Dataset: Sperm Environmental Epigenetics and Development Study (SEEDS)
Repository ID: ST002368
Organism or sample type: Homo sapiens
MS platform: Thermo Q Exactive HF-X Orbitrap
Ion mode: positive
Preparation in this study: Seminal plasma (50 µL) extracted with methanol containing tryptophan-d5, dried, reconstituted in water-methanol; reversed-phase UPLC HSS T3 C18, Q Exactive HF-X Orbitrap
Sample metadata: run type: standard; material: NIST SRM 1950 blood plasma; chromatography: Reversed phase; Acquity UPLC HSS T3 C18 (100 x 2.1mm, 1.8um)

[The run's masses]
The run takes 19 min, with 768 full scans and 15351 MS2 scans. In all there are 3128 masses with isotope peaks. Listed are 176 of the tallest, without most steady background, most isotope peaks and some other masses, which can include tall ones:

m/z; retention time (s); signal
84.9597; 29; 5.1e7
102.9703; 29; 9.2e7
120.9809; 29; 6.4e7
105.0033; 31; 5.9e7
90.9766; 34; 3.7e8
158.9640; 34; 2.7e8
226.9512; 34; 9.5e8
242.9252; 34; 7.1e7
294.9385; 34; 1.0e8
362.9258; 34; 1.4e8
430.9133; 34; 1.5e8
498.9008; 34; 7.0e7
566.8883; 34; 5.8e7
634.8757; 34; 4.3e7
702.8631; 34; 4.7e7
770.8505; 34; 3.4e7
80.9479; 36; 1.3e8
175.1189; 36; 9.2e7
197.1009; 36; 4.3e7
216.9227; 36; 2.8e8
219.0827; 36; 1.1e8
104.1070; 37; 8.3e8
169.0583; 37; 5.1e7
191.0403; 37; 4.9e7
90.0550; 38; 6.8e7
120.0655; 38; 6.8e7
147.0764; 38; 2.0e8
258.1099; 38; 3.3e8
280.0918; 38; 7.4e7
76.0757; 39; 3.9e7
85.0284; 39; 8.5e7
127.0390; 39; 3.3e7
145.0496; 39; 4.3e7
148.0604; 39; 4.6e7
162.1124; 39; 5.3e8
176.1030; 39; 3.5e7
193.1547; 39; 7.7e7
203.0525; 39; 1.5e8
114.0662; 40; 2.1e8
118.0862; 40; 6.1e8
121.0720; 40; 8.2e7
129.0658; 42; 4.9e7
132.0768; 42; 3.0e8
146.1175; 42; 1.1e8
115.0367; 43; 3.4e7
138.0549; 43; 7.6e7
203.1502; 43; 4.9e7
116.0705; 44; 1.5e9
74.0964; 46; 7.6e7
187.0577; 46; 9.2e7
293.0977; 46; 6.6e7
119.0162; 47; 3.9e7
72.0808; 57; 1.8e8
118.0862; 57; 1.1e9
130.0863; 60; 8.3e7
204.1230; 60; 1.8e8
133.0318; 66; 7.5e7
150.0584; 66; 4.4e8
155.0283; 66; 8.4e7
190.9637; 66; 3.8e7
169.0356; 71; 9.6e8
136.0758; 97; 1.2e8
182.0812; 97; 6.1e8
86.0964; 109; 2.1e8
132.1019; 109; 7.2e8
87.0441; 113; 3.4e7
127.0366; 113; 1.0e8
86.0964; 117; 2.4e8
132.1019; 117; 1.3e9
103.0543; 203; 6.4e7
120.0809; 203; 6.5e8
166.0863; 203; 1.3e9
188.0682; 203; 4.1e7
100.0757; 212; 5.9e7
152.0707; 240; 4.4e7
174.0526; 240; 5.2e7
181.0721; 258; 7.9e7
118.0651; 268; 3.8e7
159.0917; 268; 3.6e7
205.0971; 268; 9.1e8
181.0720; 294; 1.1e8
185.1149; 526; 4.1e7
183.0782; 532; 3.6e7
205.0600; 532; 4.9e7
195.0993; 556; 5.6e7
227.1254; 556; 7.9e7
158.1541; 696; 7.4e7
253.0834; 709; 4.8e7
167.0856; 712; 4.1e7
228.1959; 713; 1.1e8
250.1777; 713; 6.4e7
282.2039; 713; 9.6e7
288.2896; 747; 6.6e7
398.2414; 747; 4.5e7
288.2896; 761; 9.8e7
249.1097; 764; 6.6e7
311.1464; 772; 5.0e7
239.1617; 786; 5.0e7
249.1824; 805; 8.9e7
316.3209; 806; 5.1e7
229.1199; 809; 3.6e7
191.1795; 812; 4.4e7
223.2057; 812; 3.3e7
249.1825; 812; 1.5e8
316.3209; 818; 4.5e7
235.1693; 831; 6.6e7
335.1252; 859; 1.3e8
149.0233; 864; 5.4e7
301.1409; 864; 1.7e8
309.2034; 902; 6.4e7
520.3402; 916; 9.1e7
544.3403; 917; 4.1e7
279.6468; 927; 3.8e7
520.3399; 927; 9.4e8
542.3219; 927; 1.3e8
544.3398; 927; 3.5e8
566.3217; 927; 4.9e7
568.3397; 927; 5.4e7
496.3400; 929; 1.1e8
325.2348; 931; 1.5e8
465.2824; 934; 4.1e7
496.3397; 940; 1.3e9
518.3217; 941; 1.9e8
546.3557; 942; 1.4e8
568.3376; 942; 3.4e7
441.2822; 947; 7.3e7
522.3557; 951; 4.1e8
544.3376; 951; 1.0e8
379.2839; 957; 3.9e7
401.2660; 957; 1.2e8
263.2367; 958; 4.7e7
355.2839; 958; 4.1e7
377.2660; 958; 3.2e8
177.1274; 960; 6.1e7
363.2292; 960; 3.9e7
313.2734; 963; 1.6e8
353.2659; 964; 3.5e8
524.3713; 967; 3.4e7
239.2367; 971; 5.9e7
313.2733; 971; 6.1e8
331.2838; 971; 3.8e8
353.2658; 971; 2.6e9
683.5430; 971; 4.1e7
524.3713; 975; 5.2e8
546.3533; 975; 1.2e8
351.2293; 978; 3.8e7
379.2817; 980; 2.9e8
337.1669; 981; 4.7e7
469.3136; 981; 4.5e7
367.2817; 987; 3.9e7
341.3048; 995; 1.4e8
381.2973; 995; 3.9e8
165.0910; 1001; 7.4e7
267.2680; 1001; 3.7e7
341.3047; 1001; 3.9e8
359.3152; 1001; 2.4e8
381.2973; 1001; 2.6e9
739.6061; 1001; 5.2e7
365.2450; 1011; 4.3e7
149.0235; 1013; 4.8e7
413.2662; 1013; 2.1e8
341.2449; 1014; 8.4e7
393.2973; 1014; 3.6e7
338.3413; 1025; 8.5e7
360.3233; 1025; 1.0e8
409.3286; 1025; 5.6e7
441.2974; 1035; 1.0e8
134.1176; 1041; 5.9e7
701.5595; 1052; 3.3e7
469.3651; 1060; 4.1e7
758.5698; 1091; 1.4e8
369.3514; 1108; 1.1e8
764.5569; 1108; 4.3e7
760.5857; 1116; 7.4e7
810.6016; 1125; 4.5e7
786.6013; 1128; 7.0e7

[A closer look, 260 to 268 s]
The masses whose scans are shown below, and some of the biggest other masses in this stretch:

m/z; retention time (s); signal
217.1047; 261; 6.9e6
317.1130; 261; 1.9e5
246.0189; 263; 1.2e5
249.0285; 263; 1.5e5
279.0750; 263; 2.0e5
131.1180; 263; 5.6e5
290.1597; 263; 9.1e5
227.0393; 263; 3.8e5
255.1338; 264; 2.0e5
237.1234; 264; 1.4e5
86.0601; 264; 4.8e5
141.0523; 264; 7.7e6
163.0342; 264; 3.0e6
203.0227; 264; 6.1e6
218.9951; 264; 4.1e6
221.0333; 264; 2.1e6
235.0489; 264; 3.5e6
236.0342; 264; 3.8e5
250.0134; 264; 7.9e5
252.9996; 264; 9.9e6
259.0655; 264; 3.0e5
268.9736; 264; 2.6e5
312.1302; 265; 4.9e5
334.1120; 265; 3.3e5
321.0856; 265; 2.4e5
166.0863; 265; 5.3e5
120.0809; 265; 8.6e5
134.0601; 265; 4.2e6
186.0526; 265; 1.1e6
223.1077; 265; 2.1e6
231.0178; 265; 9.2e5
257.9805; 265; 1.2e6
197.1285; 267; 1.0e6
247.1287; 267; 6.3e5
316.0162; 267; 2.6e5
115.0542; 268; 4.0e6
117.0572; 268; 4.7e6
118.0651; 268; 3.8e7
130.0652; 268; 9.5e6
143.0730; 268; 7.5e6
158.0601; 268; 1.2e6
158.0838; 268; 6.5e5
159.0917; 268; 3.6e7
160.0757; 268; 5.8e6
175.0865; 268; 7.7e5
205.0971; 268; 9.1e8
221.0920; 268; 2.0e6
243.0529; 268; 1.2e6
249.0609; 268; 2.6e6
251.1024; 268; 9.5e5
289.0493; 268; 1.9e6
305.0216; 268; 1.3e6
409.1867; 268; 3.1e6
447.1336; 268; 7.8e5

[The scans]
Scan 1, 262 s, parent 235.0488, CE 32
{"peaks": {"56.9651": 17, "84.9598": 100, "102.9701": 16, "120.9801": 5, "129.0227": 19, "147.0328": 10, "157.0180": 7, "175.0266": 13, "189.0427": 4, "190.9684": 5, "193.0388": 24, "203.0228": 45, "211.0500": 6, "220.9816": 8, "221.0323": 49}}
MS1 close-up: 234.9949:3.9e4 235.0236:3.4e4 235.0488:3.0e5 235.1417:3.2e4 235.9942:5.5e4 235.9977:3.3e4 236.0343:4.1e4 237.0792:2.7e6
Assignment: Reads as calcium adduct ion (CaC8H14NO3Na+).

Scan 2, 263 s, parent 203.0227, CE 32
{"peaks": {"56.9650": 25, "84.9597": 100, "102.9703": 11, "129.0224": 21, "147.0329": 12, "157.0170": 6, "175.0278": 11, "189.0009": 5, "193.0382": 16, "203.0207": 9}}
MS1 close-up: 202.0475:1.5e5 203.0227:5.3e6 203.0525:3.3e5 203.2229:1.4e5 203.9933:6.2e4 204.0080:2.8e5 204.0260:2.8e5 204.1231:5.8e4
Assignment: Reads as calcium adduct ion (CaC6H11O5+).

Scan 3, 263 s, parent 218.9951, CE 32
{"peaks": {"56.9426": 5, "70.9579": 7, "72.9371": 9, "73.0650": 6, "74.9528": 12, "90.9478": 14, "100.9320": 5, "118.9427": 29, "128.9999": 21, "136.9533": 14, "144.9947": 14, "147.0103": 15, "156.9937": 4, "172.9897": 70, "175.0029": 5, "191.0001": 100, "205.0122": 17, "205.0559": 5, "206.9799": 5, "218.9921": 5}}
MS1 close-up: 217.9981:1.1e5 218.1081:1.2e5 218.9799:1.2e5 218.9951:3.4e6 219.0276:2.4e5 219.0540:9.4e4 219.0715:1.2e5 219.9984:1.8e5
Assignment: Reads as iron adduct ion (FeC7H10NO2Na+).

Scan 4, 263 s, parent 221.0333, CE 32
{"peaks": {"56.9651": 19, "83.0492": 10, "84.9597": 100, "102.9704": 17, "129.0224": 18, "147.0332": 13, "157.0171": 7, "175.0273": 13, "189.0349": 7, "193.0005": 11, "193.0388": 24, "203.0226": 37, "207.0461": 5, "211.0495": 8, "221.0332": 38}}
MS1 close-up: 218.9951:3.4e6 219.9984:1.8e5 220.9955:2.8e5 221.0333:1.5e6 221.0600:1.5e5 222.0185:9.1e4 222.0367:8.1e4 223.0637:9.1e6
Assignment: Reads as calcium adduct ion (CaC6H13O6+).

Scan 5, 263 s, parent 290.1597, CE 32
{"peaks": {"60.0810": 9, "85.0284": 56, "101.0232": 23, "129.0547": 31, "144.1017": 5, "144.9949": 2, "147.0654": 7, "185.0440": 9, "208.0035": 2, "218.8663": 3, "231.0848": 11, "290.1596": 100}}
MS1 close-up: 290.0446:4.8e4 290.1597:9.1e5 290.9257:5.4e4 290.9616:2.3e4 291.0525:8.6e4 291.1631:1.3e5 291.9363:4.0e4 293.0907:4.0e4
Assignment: CAR 6:1;O2, C13H23NO6, [M+H]+; acylcarnitine by its class-specific fragments.

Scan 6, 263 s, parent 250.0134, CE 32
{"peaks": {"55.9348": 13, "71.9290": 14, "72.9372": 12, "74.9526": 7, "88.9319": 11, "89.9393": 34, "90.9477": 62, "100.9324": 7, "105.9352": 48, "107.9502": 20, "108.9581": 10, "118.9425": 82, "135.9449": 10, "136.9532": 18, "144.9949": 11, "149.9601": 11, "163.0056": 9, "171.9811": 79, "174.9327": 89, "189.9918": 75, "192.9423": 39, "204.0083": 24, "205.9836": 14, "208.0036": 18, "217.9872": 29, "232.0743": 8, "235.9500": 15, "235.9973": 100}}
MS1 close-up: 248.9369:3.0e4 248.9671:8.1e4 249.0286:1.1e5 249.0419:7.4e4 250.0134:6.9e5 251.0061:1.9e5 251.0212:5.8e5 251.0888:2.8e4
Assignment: Reads as inorganic or metal-containing ion.

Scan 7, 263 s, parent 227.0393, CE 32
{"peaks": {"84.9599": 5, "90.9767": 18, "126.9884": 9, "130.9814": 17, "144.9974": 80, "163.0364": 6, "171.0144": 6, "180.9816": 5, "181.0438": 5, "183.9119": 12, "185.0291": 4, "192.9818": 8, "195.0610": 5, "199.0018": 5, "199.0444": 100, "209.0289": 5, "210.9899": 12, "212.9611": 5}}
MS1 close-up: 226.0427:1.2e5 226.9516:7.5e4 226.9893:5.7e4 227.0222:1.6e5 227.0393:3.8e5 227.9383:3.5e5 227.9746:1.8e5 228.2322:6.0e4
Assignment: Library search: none. Candidate ion formulas, none certain: C5H8N4NaO5+ 0.17. Losses from the precursor: CO to 199.0444. The spectrum may be mixed.

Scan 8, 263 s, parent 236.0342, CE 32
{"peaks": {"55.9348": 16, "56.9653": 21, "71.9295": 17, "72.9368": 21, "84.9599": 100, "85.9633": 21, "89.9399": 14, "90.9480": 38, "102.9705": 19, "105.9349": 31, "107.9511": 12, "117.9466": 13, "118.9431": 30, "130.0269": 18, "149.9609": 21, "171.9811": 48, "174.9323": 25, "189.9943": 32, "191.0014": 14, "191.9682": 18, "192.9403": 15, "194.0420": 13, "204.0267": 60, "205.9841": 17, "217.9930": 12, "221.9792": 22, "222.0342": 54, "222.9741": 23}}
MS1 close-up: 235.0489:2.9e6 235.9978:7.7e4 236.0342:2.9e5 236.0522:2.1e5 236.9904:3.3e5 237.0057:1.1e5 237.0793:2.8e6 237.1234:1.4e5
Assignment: Reads as inorganic or metal-containing ion. The spectrum may be mixed.

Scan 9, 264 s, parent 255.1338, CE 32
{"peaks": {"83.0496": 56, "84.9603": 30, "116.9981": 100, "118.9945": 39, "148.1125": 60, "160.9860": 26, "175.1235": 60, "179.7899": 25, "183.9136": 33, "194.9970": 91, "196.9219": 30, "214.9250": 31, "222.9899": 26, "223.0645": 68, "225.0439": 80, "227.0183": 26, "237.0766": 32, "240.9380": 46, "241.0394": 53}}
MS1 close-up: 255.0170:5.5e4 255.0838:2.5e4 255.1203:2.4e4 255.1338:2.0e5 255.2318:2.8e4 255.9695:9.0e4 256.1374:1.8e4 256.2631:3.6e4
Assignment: Composition C12H19N2O4+; not identified further. This scan alone may not settle the call. Some main peaks are unassigned, so the spectrum may be mixed.

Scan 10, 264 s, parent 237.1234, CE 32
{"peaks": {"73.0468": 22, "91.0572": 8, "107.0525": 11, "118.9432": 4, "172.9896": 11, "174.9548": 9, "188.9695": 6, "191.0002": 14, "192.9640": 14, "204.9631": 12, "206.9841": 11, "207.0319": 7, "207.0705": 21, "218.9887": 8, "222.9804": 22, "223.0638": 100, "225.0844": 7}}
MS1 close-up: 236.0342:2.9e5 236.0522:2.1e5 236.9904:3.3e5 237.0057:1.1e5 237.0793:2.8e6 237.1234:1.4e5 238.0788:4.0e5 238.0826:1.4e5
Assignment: Reads as siloxane background ion. The spectrum may be mixed.

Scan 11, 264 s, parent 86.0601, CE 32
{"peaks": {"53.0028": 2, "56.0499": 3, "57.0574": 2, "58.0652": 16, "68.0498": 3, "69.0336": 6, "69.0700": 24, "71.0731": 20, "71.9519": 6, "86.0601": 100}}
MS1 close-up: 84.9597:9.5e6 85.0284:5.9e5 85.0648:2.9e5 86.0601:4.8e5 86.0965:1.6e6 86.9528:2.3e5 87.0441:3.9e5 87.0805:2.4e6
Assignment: Composition C4H8NO+; not identified further. May be an in-source fragment. The spectrum may be mixed.

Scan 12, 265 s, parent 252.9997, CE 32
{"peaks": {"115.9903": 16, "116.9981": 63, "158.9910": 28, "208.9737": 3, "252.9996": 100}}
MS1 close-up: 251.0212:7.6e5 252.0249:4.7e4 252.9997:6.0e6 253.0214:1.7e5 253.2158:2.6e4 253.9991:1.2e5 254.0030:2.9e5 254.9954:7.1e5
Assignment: Likely formula C6H14O3S3 ([M+Na]+, ion C6H14NaO3S3+). This ion alone may not settle the call.

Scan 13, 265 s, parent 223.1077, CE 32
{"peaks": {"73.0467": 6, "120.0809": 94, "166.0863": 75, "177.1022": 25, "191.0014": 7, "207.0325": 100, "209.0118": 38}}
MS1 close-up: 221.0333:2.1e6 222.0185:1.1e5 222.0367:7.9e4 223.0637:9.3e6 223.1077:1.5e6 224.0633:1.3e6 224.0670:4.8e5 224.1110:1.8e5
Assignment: Composition C11H15N2O3+; not identified further. The spectrum may be mixed.

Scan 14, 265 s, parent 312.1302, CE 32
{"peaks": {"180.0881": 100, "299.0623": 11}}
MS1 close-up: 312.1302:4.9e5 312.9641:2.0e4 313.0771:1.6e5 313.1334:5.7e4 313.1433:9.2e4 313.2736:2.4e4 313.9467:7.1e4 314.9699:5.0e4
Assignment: Composition C12H18N5O5+; not identified further.
Structure candidates for C12H17N5O5 [M+H]+, most likely first:
  N2,N2-Dimethylguanosine, CN(C)c1nc2c(ncn2C2OC(CO)C(O)C2O)c(=O)[nH]1: 0.14
  not listed: 0.86

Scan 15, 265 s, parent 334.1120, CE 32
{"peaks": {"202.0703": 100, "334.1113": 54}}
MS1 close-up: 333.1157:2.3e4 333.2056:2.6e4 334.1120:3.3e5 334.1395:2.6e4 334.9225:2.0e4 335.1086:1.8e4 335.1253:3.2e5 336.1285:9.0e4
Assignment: Ion formula probably C12H17N5NaO5+. This scan alone may not settle the call.
Structure candidates for C12H17N5O5 [M+Na]+, most likely first:
  N2,N2-Dimethylguanosine, CN(C)c1nc2c(ncn2C2OC(CO)C(O)C2O)c(=O)[nH]1: 0.25
  CCNc1nc2c(ncn2C2OC(CO)C(O)C2O)c(=O)[nH]1: 0.03
  not listed: 0.72

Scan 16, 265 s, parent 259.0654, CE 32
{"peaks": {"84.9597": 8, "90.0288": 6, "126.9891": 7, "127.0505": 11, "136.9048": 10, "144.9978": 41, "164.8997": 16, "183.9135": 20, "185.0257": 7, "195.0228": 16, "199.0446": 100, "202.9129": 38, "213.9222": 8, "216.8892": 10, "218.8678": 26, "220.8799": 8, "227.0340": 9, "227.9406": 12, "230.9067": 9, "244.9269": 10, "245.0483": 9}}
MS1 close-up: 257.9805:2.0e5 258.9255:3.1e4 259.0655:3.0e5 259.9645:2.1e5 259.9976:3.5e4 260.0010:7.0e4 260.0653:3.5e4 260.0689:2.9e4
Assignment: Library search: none. Formula: undetermined. Losses from the precursor: C2H4O2 to 199.0446.

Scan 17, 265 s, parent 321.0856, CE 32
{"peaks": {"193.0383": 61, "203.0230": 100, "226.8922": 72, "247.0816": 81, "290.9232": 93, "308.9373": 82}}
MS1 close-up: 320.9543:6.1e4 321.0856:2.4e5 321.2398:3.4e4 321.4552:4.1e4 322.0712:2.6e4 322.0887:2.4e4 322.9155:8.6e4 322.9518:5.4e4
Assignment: Reads as calcium adduct ion (CaC11H21O8+). This scan alone may not settle the call.

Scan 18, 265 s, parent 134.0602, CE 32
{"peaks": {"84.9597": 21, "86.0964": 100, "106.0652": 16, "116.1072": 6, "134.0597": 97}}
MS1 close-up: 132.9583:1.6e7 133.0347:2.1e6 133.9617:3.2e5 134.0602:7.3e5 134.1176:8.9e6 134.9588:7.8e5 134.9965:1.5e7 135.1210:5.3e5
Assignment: Ion formula probably C8H8NO+. This ion alone may not settle the call. The spectrum may be mixed.

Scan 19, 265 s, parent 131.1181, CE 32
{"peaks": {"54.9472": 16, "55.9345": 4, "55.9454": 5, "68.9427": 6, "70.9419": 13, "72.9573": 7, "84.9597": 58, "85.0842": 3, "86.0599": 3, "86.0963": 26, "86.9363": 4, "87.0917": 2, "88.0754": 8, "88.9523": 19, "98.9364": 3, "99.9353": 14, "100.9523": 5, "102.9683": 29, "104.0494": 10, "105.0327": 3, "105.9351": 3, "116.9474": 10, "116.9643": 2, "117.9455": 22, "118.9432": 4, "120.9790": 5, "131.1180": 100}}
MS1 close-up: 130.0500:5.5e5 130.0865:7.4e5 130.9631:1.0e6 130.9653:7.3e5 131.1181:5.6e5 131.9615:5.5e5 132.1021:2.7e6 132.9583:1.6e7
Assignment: Reads as inorganic or metal-containing ion. The spectrum may be mixed.

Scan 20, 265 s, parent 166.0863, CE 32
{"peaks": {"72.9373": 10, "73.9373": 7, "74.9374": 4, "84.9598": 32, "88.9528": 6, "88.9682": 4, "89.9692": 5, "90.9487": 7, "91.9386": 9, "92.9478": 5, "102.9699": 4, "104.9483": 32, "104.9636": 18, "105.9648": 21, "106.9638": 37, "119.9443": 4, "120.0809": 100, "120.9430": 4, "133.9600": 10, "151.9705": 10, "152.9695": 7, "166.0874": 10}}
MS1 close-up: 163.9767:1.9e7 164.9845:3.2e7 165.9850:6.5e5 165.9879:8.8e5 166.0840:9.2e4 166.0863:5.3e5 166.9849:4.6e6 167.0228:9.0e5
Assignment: Composition C9H12NO2+; not identified further. Some main peaks are unassigned, so the spectrum may be mixed. The spectrum may be mixed.

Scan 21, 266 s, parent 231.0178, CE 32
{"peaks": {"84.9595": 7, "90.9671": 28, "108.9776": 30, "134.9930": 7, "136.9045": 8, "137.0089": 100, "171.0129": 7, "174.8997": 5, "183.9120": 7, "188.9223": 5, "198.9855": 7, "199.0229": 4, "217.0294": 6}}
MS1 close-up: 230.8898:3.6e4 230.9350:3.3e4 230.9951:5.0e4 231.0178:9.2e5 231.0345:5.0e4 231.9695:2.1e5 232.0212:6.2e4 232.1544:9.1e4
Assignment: Comes out with scan 12, and together they fit one molecule, C6H14O3S3, as [M+Na]+ there and [M+H]+ here. So this ion is probably C6H15O3S3+.
Structure candidates for C6H14O3S3 [M+H]+, most likely first:
  O=S(CCO)CCSSCCO (in silico): 0.16
  not listed: 0.84

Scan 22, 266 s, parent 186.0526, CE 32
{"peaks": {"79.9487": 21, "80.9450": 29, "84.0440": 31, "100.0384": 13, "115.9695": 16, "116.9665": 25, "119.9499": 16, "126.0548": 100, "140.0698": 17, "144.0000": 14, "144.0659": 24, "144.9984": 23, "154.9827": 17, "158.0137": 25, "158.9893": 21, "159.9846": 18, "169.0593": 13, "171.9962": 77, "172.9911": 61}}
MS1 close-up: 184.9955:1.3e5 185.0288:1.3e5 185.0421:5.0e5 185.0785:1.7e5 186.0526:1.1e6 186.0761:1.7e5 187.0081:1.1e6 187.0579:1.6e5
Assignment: Ion formula probably C9H9NNaO2+. This ion alone may not settle the call. Some main peaks are unassigned, so the spectrum may be mixed.

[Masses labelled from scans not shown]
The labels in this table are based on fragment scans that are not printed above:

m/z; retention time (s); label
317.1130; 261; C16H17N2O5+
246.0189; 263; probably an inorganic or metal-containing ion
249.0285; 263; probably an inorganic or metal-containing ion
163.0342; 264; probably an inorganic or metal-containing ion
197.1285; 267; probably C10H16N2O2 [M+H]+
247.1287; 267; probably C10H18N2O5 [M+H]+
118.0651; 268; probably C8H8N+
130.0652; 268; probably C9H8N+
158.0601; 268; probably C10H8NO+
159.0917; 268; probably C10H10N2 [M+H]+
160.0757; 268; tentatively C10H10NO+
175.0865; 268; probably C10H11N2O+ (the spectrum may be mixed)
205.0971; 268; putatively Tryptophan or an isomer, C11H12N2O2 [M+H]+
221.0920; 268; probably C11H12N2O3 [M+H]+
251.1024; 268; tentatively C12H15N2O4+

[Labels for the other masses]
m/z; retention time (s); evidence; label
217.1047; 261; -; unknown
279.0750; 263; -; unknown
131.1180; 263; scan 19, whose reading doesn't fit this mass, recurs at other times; unknown (perhaps background, or a peak's tail)
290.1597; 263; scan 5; CAR 6:1;O2, C13H23NO6 [M+H]+
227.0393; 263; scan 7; unknown
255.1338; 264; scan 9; probably C12H19N2O4+ (the spectrum may be mixed)
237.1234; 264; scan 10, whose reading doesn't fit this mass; unknown
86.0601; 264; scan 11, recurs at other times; probably C4H8NO+ (the spectrum may be mixed) (perhaps background, or a peak's tail)
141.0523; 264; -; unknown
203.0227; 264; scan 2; probably a calcium adduct ion
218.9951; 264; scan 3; probably an iron adduct ion
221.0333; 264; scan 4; probably a calcium adduct ion
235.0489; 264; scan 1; probably a calcium adduct ion
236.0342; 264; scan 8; probably an inorganic or metal-containing ion
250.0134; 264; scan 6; probably an inorganic or metal-containing ion
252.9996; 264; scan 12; probably C6H14O3S3 [M+Na]+
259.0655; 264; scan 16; unknown
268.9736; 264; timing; probably [M+K]+ of the molecule that gives 252.9996 (C6H14O3S3)
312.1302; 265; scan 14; C12H18N5O5+
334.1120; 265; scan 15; tentatively C12H17N5NaO5+
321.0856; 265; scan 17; probably a calcium adduct ion
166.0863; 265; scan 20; probably C9H12NO2+ (the spectrum may be mixed)
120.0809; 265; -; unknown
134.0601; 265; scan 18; tentatively C8H8NO+ (the spectrum may be mixed)
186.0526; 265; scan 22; tentatively C9H9NNaO2+ (the spectrum may be mixed)
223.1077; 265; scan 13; C11H15N2O3+ (the spectrum may be mixed)
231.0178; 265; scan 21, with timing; probably [M+H]+ of the molecule that gives 252.9996 (C6H14O3S3)
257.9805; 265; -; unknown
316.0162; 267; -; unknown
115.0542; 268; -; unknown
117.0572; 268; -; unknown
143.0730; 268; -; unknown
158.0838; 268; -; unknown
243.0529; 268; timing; probably [M+K]+ of the molecule that gives 205.0971 (putatively Tryptophan or an isomer)
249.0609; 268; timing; probably [M+2Na-H]+ of the molecule that gives 205.0971 (putatively Tryptophan or an isomer)
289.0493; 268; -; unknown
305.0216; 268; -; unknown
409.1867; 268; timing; probably [2M+H]+ of the molecule that gives 205.0971 (putatively Tryptophan or an isomer)
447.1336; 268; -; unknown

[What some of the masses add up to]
- At 264 s, 3 masses probably come from one molecule, C6H14O3S3: 252.9996 [M+Na]+, 231.0178 [M+H]+ and 268.9736 [M+K]+.
- At 268 s, 4 masses probably come from one molecule, putatively Tryptophan or an isomer (C11H12N2O2): 205.0971 [M+H]+, 243.0529 [M+K]+, 249.0609 [M+2Na-H]+ and 409.1867 [2M+H]+.